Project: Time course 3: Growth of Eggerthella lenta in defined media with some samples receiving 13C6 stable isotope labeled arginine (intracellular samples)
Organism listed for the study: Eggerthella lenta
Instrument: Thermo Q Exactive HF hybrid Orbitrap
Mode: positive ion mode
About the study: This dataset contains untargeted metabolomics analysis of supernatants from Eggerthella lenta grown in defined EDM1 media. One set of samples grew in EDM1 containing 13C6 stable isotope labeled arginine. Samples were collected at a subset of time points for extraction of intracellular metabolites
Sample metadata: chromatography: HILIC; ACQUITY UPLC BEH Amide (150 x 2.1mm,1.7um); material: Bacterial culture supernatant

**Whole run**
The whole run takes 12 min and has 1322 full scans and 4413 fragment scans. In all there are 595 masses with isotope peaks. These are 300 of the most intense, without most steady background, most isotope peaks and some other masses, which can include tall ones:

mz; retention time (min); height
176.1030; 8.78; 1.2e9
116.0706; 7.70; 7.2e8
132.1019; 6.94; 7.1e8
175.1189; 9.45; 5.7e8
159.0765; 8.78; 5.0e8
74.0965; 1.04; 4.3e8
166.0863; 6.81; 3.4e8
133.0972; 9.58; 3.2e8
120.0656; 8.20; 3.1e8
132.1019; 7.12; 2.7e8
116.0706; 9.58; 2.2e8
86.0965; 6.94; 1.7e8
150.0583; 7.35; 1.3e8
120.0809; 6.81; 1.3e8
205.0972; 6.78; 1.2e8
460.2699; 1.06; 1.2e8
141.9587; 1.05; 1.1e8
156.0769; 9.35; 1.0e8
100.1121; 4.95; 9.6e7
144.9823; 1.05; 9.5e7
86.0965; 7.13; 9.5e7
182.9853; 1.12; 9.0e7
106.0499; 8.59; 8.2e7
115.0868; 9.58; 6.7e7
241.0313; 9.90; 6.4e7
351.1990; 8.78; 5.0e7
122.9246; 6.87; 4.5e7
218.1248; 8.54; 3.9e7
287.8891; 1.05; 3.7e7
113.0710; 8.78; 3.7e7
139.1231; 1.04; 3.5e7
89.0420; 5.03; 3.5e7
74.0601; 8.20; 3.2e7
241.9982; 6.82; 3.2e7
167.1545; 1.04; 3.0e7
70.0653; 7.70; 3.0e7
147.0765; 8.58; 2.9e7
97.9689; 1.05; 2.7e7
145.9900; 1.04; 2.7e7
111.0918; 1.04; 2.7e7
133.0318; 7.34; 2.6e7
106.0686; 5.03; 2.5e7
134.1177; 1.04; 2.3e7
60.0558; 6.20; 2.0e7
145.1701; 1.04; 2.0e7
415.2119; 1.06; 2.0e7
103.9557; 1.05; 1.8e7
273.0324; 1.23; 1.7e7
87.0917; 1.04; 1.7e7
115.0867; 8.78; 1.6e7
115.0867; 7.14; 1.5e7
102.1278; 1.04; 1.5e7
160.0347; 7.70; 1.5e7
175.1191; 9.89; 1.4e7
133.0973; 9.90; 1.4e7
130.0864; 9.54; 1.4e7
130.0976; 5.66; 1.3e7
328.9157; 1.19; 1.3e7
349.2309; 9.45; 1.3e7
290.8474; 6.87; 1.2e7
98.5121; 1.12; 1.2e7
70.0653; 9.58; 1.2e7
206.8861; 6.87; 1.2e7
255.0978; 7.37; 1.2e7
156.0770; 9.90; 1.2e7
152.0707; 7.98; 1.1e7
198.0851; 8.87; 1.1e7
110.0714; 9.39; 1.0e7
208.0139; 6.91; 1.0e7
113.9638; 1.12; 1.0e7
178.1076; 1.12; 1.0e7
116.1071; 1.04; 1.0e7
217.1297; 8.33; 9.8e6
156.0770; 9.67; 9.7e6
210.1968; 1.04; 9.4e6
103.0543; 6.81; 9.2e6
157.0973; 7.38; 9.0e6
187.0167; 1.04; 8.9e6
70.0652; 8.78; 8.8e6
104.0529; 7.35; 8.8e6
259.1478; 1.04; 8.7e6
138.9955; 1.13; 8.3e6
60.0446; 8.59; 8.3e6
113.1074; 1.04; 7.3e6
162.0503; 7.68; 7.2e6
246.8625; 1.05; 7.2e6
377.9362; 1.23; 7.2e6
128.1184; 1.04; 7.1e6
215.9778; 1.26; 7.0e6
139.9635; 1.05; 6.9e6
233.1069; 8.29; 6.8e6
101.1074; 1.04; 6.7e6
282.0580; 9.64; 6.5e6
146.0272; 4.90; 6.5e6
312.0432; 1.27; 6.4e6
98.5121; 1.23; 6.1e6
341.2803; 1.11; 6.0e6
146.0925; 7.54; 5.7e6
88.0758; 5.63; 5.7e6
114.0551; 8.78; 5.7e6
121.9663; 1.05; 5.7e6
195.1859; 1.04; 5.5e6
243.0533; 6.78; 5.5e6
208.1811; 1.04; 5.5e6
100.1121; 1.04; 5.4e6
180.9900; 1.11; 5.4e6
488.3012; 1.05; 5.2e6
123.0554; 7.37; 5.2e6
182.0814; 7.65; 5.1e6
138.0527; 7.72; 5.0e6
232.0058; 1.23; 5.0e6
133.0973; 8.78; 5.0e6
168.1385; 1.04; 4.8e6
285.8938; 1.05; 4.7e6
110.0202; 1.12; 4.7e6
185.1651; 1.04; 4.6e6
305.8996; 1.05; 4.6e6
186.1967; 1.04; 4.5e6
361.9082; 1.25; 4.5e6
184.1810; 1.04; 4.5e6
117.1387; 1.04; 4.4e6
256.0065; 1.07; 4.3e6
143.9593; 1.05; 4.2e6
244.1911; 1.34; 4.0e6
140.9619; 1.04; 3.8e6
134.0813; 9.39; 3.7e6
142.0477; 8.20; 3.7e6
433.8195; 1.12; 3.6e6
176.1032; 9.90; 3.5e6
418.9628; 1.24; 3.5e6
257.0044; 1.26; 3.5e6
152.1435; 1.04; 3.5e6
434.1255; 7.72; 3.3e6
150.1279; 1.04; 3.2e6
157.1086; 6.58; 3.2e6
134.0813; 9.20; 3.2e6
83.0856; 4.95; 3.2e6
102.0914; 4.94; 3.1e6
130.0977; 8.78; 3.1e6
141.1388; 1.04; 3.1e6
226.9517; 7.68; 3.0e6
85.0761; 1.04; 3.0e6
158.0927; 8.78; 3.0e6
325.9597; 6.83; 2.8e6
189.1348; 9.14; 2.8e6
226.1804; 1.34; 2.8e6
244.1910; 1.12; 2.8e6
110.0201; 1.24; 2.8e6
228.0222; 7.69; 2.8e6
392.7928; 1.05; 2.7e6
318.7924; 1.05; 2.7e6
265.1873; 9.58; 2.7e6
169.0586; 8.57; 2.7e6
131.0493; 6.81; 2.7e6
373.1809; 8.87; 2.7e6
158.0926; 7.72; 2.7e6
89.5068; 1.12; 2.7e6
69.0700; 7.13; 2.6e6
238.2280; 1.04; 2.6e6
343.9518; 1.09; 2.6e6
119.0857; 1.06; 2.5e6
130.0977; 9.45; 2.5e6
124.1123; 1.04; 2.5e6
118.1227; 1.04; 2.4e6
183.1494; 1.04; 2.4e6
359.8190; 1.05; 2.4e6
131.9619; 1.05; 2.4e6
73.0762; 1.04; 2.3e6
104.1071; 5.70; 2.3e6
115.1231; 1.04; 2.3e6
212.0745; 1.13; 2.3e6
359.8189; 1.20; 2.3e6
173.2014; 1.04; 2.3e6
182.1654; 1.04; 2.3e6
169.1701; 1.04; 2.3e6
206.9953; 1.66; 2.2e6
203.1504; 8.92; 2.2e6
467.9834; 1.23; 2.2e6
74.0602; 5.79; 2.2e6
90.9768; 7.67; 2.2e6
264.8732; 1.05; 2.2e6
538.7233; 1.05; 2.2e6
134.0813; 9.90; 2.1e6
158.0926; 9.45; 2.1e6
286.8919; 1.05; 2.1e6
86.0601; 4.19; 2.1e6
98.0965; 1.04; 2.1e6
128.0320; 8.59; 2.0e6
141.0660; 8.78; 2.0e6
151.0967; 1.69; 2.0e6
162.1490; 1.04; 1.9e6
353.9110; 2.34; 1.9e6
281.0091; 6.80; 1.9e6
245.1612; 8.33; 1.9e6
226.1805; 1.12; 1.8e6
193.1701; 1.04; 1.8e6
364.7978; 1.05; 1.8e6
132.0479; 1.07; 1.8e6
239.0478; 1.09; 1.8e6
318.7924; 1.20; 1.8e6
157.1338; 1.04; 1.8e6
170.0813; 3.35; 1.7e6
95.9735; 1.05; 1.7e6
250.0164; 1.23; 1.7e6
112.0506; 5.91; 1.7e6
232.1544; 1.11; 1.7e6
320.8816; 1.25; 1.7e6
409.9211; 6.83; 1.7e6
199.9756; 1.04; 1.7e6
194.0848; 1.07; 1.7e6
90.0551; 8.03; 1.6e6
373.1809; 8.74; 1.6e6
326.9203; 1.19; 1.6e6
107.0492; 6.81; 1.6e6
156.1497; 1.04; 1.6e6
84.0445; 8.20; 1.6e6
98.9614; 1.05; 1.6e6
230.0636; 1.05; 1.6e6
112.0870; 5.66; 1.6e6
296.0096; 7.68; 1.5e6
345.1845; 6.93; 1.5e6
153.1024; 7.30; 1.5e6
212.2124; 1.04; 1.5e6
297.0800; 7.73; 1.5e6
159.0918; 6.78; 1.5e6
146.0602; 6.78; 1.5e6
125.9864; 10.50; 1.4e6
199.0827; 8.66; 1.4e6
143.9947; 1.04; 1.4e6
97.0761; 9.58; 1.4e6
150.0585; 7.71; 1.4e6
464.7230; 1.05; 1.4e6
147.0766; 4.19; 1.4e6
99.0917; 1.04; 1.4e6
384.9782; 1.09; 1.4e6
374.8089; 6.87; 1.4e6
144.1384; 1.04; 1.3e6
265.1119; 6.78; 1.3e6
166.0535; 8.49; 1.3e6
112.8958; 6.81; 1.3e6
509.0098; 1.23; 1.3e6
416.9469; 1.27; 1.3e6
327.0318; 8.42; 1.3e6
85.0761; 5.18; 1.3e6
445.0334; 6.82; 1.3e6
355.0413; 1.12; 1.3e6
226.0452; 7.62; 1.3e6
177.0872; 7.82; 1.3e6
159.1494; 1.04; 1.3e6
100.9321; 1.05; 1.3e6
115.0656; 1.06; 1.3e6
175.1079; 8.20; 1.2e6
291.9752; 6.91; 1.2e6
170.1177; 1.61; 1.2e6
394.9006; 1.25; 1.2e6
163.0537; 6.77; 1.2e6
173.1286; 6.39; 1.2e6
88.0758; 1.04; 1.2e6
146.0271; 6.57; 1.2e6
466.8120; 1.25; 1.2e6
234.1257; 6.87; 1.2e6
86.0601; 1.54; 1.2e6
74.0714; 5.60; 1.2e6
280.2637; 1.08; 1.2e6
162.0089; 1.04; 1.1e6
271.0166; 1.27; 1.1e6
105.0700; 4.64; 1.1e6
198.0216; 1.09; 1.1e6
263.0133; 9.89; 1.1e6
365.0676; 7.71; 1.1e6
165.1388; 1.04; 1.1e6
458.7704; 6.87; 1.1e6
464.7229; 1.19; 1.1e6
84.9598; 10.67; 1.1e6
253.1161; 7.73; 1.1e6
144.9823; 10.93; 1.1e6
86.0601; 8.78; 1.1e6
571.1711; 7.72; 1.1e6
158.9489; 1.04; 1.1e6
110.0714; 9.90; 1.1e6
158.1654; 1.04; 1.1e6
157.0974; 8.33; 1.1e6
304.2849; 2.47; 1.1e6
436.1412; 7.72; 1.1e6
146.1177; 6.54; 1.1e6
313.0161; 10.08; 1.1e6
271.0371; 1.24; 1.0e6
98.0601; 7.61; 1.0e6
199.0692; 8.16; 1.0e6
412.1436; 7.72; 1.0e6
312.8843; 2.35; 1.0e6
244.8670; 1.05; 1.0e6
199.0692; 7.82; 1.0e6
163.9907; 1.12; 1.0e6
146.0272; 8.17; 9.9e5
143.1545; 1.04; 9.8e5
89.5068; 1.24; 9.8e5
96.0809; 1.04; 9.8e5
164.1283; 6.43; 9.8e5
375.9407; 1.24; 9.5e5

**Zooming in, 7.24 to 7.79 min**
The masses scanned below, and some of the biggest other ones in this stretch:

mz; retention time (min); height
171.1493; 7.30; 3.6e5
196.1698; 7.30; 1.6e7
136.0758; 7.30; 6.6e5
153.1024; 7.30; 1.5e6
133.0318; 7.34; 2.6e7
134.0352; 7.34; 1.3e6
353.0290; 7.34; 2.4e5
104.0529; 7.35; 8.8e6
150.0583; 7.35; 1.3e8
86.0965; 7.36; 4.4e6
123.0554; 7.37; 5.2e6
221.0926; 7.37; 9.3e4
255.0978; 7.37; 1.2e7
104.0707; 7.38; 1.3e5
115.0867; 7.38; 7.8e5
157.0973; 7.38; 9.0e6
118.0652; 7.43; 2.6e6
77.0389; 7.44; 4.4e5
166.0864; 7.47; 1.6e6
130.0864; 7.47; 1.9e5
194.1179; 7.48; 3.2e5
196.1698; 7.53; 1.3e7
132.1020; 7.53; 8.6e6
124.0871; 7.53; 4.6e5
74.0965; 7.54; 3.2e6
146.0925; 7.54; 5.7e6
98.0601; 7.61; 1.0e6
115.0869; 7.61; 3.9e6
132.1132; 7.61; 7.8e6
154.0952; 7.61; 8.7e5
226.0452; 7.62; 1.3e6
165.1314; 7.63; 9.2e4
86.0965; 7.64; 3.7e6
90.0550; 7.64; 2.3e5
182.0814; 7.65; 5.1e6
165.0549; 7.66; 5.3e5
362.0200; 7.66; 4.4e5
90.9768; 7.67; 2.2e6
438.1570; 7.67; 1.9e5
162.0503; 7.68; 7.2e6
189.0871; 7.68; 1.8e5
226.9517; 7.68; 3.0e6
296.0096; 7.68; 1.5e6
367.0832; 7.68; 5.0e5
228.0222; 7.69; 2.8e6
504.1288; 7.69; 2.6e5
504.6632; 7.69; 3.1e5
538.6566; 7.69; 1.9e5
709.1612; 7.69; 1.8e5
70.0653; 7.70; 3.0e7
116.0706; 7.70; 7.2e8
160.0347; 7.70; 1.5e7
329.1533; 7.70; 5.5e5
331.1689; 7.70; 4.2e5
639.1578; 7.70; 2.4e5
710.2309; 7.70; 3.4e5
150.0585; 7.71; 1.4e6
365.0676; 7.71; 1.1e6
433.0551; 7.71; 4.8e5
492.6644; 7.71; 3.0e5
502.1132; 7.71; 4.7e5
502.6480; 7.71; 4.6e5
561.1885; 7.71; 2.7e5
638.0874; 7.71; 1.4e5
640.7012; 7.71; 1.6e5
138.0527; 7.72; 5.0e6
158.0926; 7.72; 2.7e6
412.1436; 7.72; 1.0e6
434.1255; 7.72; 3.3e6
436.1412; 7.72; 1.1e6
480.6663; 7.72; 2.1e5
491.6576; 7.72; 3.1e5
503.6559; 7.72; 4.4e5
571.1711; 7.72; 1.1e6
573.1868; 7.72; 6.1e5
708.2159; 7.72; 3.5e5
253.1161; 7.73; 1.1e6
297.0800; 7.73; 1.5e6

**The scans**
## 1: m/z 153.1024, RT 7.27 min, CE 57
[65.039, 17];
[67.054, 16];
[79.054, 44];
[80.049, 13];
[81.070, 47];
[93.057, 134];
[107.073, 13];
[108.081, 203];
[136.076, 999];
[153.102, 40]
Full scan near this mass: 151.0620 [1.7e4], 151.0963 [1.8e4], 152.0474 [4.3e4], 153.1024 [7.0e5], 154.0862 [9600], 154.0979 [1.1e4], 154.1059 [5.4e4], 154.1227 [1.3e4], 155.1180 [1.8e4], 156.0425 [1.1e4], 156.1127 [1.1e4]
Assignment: Likely formula C8H12N2O ([M+H]+, ion C8H13N2O+). Estimated probability 0.98. Class: Pyridines and derivatives.
Structure candidates for C8H12N2O [M+H]+, most likely first: 3-(aminomethyl)-4,6-dimethyl-1H-pyridin-2-one, Cc1cc(C)c(CN)c(=O)[nH]1 (7%); 4-(aminomethyl)-2,5-dimethylpyridin-3-ol, Cc1cnc(C)c(O)c1CN (4%); other (89%)

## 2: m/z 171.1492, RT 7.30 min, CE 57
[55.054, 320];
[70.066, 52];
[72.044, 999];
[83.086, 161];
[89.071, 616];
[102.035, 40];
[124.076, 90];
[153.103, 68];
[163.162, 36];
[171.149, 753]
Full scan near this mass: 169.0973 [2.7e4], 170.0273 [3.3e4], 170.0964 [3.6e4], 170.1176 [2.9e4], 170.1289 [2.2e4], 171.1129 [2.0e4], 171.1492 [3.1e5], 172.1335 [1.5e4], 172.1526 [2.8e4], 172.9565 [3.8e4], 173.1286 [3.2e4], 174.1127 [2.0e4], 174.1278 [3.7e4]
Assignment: Likely formula C9H18N2O ([M+H]+, ion C9H19N2O+). Estimated probability 0.89.
Structure candidates for C9H18N2O [M+H]+, most likely first: 3-Cyclohexyl-1,1-dimethylurea, CN(C)C(=O)NC1CCCCC1 (28%); other (72%)

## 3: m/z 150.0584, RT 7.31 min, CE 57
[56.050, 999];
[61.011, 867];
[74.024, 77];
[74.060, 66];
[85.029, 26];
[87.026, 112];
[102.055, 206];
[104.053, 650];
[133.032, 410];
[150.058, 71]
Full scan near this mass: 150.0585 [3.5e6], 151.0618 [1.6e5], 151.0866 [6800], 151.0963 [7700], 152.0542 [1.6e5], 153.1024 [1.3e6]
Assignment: [M+H]+, C5H11NO2S, CSCCC(N)C(=O)O, Methionine [level 2]. Compound class: Organic acids and derivatives > Carboxylic acids and derivatives.

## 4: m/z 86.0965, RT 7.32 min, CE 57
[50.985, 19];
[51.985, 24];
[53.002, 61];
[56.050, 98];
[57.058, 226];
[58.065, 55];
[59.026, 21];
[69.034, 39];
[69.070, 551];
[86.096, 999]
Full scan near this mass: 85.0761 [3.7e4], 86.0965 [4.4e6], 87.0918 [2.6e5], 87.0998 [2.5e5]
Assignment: Ion formula C5H12N+; adduct and structure open. Estimated probability 1.00.

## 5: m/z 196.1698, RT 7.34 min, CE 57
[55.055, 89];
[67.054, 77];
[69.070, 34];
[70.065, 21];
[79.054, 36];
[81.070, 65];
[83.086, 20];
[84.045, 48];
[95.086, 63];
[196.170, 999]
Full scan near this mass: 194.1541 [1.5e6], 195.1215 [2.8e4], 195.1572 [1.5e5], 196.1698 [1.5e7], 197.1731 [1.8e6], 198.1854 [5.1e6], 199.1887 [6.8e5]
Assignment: Likely formula C12H21NO ([M+H]+, ion C12H22NO+). Estimated probability 0.74.
Structure candidates for C12H21NO [M+H]+, most likely first: 5-[(E)-oct-1-enyl]pyrrolidin-2-one, CCCCCCC=CC1CCC(=O)N1 (16%); other (84%)

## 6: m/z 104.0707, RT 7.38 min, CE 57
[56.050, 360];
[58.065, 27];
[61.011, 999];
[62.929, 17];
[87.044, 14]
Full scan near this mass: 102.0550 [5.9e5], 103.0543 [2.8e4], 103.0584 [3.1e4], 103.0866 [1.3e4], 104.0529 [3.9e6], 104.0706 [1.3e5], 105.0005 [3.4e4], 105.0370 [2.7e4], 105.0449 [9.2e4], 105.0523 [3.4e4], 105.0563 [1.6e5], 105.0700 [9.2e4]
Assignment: Ion formula C4H10NO2+; adduct and structure open. This scan alone may not settle the call. Much of the strong signal is not assigned to this ion. The spectrum may be mixed.

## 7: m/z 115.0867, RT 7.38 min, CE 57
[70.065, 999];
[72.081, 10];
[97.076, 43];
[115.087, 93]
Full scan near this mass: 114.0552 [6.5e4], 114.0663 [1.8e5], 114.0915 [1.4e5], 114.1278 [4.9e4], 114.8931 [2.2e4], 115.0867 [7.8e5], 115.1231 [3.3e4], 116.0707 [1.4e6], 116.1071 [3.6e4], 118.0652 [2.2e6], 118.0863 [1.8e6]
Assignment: Ion formula C5H11N2O+; adduct and structure open. Estimated probability 1.00. Class: Carboxylic acids and derivatives.
Structure candidates, most likely first: 3-aminopiperidin-2-one, NC1CCCNC1=O as [M+H]+ (34%); Ornithine, NCCCC(N)C(=O)O as [M+H-H2O]+ (28%); prolinamide, NC(=O)C1CCCN1 as [M+H]+ (7%); other (31%)

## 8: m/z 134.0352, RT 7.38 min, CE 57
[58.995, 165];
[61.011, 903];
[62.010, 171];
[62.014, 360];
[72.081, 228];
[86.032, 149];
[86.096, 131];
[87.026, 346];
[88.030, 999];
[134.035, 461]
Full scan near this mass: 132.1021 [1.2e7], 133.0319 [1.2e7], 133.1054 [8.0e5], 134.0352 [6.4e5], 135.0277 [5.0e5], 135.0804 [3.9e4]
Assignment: Losses from the precursor: CH2O2 to 88.030, CH4S to 86.032.

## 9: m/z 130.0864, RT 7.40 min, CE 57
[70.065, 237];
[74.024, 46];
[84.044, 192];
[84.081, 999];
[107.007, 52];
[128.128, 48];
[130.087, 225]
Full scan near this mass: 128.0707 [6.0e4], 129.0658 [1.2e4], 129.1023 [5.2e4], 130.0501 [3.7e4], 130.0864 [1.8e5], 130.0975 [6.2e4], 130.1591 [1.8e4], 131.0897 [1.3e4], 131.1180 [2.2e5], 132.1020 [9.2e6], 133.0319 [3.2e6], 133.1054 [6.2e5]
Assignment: Likely formula C6H11NO2 ([M+H]+, ion C6H12NO2+). Estimated probability 0.97. Class: Carboxylic acids and derivatives.
Structure candidates for C6H11NO2 [M+H]+, most likely first: Pipecolic acid, O=C(O)C1CCCCN1 (50%); other (50%)

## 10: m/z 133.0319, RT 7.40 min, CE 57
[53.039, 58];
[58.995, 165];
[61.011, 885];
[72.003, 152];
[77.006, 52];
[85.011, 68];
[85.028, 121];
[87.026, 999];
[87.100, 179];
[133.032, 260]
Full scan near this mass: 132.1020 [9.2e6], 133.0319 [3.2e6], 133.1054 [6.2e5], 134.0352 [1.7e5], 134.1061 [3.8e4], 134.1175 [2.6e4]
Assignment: Appears at about the same time as scan 3, and together they fit one molecule, C5H11NO2S, as [M+H]+ there and [M+H-NH3]+ here. The ion is then C5H9O2S+.

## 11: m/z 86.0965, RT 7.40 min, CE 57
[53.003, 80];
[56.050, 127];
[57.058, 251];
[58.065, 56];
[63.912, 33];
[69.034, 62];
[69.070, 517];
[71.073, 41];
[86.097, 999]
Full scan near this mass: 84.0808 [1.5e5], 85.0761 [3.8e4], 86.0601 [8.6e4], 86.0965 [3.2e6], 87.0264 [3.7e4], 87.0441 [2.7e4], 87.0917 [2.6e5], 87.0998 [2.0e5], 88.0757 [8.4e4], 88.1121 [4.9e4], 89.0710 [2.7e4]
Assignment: Ion formula C5H12N+; adduct and structure open. Estimated probability 1.00.

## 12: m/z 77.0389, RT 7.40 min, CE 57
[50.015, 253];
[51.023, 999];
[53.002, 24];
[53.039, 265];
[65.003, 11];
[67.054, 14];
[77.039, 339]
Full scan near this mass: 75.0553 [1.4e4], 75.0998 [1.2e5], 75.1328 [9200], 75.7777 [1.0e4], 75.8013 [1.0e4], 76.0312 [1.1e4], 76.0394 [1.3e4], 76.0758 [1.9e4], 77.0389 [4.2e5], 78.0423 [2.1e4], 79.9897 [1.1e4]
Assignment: Ion formula C6H5+; adduct and structure open. May be an in-source fragment. Estimated probability 0.91.

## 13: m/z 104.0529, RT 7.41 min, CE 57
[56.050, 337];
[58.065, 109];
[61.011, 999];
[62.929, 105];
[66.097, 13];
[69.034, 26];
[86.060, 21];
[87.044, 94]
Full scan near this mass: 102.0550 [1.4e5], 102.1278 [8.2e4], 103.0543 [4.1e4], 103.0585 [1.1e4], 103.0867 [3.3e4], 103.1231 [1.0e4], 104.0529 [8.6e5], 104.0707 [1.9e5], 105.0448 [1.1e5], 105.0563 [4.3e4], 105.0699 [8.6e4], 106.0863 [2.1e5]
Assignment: Comes out with scan 3, which has this ion among its fragments, so it may be a piece formed before the scan. Without that clue: Ion formula C4H10NS+; adduct and structure open. May be an in-source fragment. Estimated probability 1.00.

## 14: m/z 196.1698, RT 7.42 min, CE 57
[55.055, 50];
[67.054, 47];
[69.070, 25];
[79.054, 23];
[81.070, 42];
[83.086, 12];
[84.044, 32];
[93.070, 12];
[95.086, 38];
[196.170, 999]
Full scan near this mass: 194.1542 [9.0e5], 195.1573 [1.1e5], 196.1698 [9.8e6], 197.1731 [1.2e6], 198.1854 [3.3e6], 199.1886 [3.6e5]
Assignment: Likely formula C12H21NO ([M+H]+, ion C12H22NO+). Estimated probability 0.75.
Structure candidates for C12H21NO [M+H]+, most likely first: 5-[(E)-oct-1-enyl]pyrrolidin-2-one, CCCCCCC=CC1CCC(=O)N1 (17%); other (83%)

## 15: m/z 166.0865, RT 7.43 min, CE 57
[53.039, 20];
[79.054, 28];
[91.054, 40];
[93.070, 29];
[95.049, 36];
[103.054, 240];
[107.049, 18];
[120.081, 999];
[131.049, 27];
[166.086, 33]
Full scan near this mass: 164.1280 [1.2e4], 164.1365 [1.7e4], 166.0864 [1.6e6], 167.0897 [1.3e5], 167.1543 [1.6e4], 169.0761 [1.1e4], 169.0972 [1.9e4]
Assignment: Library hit: Phenylalanine; C9H11NO2; [M+H]+; NC(Cc1ccccc1)C(=O)O. Belongs to Carboxylic acids and derivatives.

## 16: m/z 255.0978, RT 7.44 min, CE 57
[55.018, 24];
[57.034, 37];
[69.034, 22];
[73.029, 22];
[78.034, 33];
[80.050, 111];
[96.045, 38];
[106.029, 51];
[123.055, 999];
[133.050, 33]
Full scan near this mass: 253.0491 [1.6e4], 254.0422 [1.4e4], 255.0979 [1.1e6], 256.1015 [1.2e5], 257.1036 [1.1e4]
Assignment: [M]+, C11H15N2O5, NC(=O)c1ccc[n+](C2OC(CO)C(O)C2O)c1, Nicotinamide riboside [level 2]. Compound class: Organooxygen compounds.

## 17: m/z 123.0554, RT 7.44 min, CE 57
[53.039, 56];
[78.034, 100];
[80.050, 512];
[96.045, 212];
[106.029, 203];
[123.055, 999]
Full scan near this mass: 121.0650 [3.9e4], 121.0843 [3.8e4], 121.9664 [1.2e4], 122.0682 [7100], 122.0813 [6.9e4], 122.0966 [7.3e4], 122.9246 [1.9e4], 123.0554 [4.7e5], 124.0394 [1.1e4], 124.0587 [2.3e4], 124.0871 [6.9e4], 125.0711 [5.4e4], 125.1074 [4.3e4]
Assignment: Comes out with scan 16, whose fragments include this mass, so it may be a piece formed before the scan. Without that clue: Ion formula C6H7N2O+; adduct and structure open. Estimated probability 1.00. Class: Pyridines and derivatives.

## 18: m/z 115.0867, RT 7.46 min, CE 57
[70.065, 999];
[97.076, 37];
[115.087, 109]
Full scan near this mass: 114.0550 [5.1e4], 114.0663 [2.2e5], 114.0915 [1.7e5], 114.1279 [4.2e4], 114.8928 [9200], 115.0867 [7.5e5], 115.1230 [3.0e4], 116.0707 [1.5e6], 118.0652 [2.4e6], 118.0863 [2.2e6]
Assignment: Ion formula C5H11N2O+; adduct and structure open. Estimated probability 1.00. Class: Carboxylic acids and derivatives.
Structure candidates, most likely first: 3-aminopiperidin-2-one, NC1CCCNC1=O as [M+H]+ (34%); Ornithine, NCCCC(N)C(=O)O as [M+H-H2O]+ (28%); prolinamide, NC(=O)C1CCCN1 as [M+H]+ (7%); other (31%)

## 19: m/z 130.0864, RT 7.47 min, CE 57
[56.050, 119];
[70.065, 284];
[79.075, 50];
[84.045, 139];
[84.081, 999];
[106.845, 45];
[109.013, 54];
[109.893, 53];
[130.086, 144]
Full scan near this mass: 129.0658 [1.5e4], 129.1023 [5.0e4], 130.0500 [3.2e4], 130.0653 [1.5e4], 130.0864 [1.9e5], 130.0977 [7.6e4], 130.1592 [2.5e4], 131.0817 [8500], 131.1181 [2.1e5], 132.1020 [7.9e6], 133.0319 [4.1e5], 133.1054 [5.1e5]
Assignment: Likely formula C6H11NO2 ([M+H]+, ion C6H12NO2+). Estimated probability 0.96. Class: Carboxylic acids and derivatives.
Structure candidates for C6H11NO2 [M+H]+, most likely first: Pipecolic acid, O=C(O)C1CCCCN1 (50%); other (50%)

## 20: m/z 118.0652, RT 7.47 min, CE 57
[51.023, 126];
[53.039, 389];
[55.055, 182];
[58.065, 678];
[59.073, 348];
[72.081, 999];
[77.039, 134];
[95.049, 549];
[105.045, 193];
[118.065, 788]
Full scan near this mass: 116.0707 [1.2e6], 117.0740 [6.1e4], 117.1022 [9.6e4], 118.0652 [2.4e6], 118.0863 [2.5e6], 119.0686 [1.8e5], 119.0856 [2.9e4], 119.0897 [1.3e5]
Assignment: Ion formula C8H8N+; adduct and structure open. The spectrum may be mixed.

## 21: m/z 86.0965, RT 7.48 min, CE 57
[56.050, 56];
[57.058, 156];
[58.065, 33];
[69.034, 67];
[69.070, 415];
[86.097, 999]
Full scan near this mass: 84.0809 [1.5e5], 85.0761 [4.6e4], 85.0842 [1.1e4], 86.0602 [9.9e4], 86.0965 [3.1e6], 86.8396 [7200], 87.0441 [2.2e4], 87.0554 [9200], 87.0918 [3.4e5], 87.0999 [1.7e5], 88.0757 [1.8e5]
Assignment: Ion formula C5H12N+; adduct and structure open. May be an in-source fragment. Estimated probability 1.00.

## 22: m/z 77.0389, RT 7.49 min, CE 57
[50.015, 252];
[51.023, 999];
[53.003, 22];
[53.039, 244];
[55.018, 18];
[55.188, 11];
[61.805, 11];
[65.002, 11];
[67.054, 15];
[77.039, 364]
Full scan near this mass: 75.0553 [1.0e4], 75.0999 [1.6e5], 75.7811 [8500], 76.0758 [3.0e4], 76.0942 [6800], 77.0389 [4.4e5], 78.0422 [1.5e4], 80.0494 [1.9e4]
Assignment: Ion formula probably C6H5+. May be an in-source fragment. Estimated probability 0.67.

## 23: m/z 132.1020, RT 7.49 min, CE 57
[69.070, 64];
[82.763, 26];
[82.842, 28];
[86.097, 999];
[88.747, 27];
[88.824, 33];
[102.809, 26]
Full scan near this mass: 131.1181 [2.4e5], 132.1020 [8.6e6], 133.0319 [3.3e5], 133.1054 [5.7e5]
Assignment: Losses from the precursor: CH2O2 to 86.097. [M+H]+ of C6H13NO2; a weak lead is Isoleucine, CCC(C)C(N)C(=O)O or something close to it. Estimated probability 0.53. Class: Carboxylic acids and derivatives.

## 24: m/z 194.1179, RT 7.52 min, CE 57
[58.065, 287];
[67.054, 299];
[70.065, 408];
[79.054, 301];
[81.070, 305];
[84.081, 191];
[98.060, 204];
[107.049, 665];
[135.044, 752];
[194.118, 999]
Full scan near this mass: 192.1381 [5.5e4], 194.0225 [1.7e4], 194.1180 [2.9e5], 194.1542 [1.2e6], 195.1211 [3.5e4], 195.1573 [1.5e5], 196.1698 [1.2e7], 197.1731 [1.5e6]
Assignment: Losses from the precursor: C3H9N to 135.044. Likely formula C11H15NO2 ([M+H]+, ion C11H16NO2+). Estimated probability 0.82. The spectrum may be mixed.

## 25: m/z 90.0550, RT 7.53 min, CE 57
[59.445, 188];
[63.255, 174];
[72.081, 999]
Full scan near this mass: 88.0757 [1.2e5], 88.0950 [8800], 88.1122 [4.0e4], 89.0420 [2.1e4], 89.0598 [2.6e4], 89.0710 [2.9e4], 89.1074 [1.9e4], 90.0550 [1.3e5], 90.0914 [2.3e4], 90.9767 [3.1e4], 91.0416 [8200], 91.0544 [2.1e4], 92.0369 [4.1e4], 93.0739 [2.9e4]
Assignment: Ion formula C3H8NO2+; adduct and structure open. This scan alone may not settle the call. Much of the strong signal is not assigned to this ion.

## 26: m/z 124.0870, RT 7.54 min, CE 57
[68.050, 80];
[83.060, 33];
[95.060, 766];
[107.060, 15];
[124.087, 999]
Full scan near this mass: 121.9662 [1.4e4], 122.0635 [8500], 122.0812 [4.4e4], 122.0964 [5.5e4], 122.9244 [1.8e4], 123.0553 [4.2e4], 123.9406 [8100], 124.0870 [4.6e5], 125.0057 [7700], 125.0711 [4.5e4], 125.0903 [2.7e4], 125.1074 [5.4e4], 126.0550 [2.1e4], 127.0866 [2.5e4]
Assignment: Likely formula C6H9N3 ([M+H]+, ion C6H10N3+). Estimated probability 0.78.

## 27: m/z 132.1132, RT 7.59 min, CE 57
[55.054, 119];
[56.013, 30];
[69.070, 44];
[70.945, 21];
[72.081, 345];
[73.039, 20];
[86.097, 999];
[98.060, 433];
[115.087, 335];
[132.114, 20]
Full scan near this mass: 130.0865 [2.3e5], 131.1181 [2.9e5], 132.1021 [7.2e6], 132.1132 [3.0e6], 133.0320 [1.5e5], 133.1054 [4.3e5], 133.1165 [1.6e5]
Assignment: Losses from the precursor: NH3 to 115.087. Ion formula C5H14N3O+; adduct and structure open. The spectrum may be mixed.

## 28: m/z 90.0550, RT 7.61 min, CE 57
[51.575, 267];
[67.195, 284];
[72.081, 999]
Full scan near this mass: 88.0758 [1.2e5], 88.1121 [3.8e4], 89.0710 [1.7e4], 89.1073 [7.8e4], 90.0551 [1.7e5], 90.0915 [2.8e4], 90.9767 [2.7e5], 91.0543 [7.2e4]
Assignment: Ion formula C3H8NO2+; adduct and structure open. This scan alone may not settle the call. Much of the strong signal is not assigned to this ion.

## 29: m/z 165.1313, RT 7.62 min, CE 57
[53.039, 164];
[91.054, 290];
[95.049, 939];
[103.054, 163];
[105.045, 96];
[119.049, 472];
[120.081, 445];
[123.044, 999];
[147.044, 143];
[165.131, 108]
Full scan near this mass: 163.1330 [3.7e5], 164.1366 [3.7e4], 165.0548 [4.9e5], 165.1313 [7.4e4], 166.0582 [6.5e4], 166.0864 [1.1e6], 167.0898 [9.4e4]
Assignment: No annotation. The spectrum may be mixed.

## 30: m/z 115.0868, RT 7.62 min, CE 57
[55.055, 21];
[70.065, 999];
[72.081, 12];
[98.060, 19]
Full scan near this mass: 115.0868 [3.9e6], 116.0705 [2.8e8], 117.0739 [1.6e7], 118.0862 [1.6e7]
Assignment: Losses from the precursor: CH3NO to 70.065. Likely formula C5H10N2O ([M+H]+, ion C5H11N2O+). Estimated probability 0.77. Class: Carboxylic acids and derivatives.
Structure candidates for C5H12N2O2 [M+H-H2O]+, most likely first: Ornithine, NCCCC(N)C(=O)O (11%); other (89%)

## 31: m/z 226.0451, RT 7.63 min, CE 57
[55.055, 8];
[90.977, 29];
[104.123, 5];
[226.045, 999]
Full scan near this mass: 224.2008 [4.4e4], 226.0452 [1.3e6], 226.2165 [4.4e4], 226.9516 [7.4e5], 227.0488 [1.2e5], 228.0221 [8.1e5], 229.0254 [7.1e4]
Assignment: Likely inorganic or metal-containing ion. This scan alone may not settle the call. Estimated probability 0.78.

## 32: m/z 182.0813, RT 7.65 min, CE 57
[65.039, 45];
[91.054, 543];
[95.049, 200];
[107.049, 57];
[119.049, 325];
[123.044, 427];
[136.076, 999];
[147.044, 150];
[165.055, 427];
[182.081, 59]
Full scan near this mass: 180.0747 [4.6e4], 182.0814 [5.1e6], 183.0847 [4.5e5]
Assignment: Level 2: Tyrosine | C9H11NO3 | [M+H]+ | c1(CC(N)C(=O)O)ccc(O)cc1. Belongs to Organic acids and derivatives > Carboxylic acids and derivatives.

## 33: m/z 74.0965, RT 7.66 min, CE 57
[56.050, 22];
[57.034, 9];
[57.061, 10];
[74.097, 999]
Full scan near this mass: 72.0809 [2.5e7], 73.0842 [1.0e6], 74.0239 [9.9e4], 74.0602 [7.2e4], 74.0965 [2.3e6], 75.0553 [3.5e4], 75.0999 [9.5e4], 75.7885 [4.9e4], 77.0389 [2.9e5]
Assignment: Ion formula C4H12N+; adduct and structure open. This scan alone may not settle the call.

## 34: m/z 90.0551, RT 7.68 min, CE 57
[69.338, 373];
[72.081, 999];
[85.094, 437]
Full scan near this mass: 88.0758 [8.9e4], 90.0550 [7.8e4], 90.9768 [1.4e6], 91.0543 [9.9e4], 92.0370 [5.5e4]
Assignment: Ion formula C3H8NO2+; adduct and structure open. This scan alone may not settle the call. Much of the strong signal is not assigned to this ion.

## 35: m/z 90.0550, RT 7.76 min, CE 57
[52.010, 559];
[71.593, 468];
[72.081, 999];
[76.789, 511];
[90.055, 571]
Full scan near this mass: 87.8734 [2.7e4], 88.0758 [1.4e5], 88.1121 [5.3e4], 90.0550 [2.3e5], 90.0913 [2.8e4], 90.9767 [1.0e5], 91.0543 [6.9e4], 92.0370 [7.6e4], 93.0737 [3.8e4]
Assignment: Ion formula C3H8NO2+; adduct and structure open. This scan alone may not settle the call. Much of the strong signal is not assigned to this ion.

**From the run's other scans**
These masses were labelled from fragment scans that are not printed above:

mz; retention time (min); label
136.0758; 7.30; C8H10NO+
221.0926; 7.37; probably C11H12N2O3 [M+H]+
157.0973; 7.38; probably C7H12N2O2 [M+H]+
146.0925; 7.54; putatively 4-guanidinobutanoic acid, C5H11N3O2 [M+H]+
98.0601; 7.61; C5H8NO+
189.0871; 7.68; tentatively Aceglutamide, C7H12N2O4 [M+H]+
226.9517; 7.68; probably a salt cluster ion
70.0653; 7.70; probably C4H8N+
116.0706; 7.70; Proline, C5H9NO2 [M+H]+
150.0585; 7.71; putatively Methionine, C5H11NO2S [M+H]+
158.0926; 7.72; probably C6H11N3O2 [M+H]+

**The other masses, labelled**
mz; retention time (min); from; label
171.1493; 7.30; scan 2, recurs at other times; probably C9H18N2O [M+H]+ (perhaps background, or a peak's tail)
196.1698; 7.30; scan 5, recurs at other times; probably C12H21NO [M+H]+ (perhaps background, or a peak's tail)
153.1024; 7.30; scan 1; probably C8H12N2O [M+H]+
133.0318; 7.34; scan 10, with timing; probably [M+H-NH3]+ of the molecule that gives 150.0583 (putatively Methionine)
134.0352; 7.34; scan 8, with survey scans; probably an isotope peak of 133.0318
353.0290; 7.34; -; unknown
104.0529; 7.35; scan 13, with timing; C4H10NS+, probably an in-source fragment of the molecule that gives 150.0583 (putatively Methionine)
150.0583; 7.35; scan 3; putatively Methionine, C5H11NO2S [M+H]+
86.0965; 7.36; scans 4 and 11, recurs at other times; C5H12N+ (perhaps background, or a peak's tail)
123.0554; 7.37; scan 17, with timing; C6H7N2O+, probably an in-source fragment of the molecule that gives 255.0978 (putatively Nicotinamide riboside)
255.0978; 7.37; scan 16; putatively Nicotinamide riboside, C11H15N2O5 [M]+
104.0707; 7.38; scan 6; probably C4H10NO2+ (the spectrum may be mixed)
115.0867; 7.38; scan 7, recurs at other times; C5H11N2O+ (perhaps background, or a peak's tail)
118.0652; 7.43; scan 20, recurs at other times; probably C8H8N+ (the spectrum may be mixed) (perhaps background, or a peak's tail)
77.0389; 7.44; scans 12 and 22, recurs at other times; C6H5+ (perhaps background, or a peak's tail)
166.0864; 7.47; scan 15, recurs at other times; putatively Phenylalanine, C9H11NO2 [M+H]+ (perhaps background, or a peak's tail)
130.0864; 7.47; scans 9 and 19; probably C6H11NO2 [M+H]+
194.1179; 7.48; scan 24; probably C11H15NO2 [M+H]+ (the spectrum may be mixed)
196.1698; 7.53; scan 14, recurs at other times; probably C12H21NO [M+H]+ (perhaps background, or a peak's tail)
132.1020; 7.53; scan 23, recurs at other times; tentatively Isoleucine or an isomer, C6H13NO2 [M+H]+ (perhaps background, or a peak's tail)
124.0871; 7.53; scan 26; probably C6H9N3 [M+H]+
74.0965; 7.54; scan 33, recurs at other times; probably C4H12N+ (perhaps background, or a peak's tail)
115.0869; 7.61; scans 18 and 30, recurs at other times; probably C5H10N2O [M+H]+ (perhaps background, or a peak's tail)
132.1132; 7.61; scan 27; probably C5H14N3O+ (the spectrum may be mixed)
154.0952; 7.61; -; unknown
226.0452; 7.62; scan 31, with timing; probably [M+2Na-H]+ of the molecule that gives 182.0814 (putatively Tyrosine)
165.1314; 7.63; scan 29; unknown
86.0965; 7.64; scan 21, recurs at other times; C5H12N+ (perhaps background, or a peak's tail)
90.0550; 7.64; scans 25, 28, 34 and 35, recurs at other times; probably C3H8NO2+ (the spectrum may be mixed) (perhaps background, or a peak's tail)
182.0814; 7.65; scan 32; putatively Tyrosine, C9H11NO3 [M+H]+
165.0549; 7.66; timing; probably [M+H-NH3]+ of the molecule that gives 182.0814 (putatively Tyrosine)
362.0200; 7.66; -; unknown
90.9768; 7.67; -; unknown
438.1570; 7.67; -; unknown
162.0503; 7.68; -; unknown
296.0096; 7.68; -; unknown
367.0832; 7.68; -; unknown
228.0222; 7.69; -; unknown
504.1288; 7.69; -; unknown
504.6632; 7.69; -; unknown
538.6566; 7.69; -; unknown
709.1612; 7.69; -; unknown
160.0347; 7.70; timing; probably [M+2Na-H]+ of the molecule that gives 116.0706 (Proline)
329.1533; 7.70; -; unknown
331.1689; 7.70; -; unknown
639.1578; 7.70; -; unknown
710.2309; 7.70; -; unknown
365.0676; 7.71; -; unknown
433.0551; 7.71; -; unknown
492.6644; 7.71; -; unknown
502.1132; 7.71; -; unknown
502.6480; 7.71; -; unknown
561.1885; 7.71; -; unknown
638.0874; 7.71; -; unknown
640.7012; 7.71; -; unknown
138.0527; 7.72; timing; probably [M+Na]+ of the molecule that gives 116.0706 (Proline)
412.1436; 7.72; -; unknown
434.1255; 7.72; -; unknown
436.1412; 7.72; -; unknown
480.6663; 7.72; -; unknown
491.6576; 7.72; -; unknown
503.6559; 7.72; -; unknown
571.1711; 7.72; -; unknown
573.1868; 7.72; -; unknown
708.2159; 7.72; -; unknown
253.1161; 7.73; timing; probably [2M+Na]+ of the molecule that gives 116.0706 (Proline)
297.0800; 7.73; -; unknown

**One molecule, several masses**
- At 7.35 min, 3 masses probably come from one molecule, putatively Methionine (C5H11NO2S): 150.0583 [M+H]+, 133.0318 [M+H-NH3]+ and 104.0529 fragment.
- At 7.37 min, 2 masses probably come from one molecule, putatively Nicotinamide riboside (C11H15N2O5): 255.0978 [M]+ and 123.0554 fragment.
- At 7.65 min, 3 masses probably come from one molecule, putatively Tyrosine (C9H11NO3): 182.0814 [M+H]+, 226.0452 [M+2Na-H]+ and 165.0549 [M+H-NH3]+.
- At 7.70 min, 4 masses probably come from one molecule, Proline (C5H9NO2): 116.0706 [M+H]+, 138.0527 [M+Na]+, 160.0347 [M+2Na-H]+ and 253.1161 [2M+Na]+.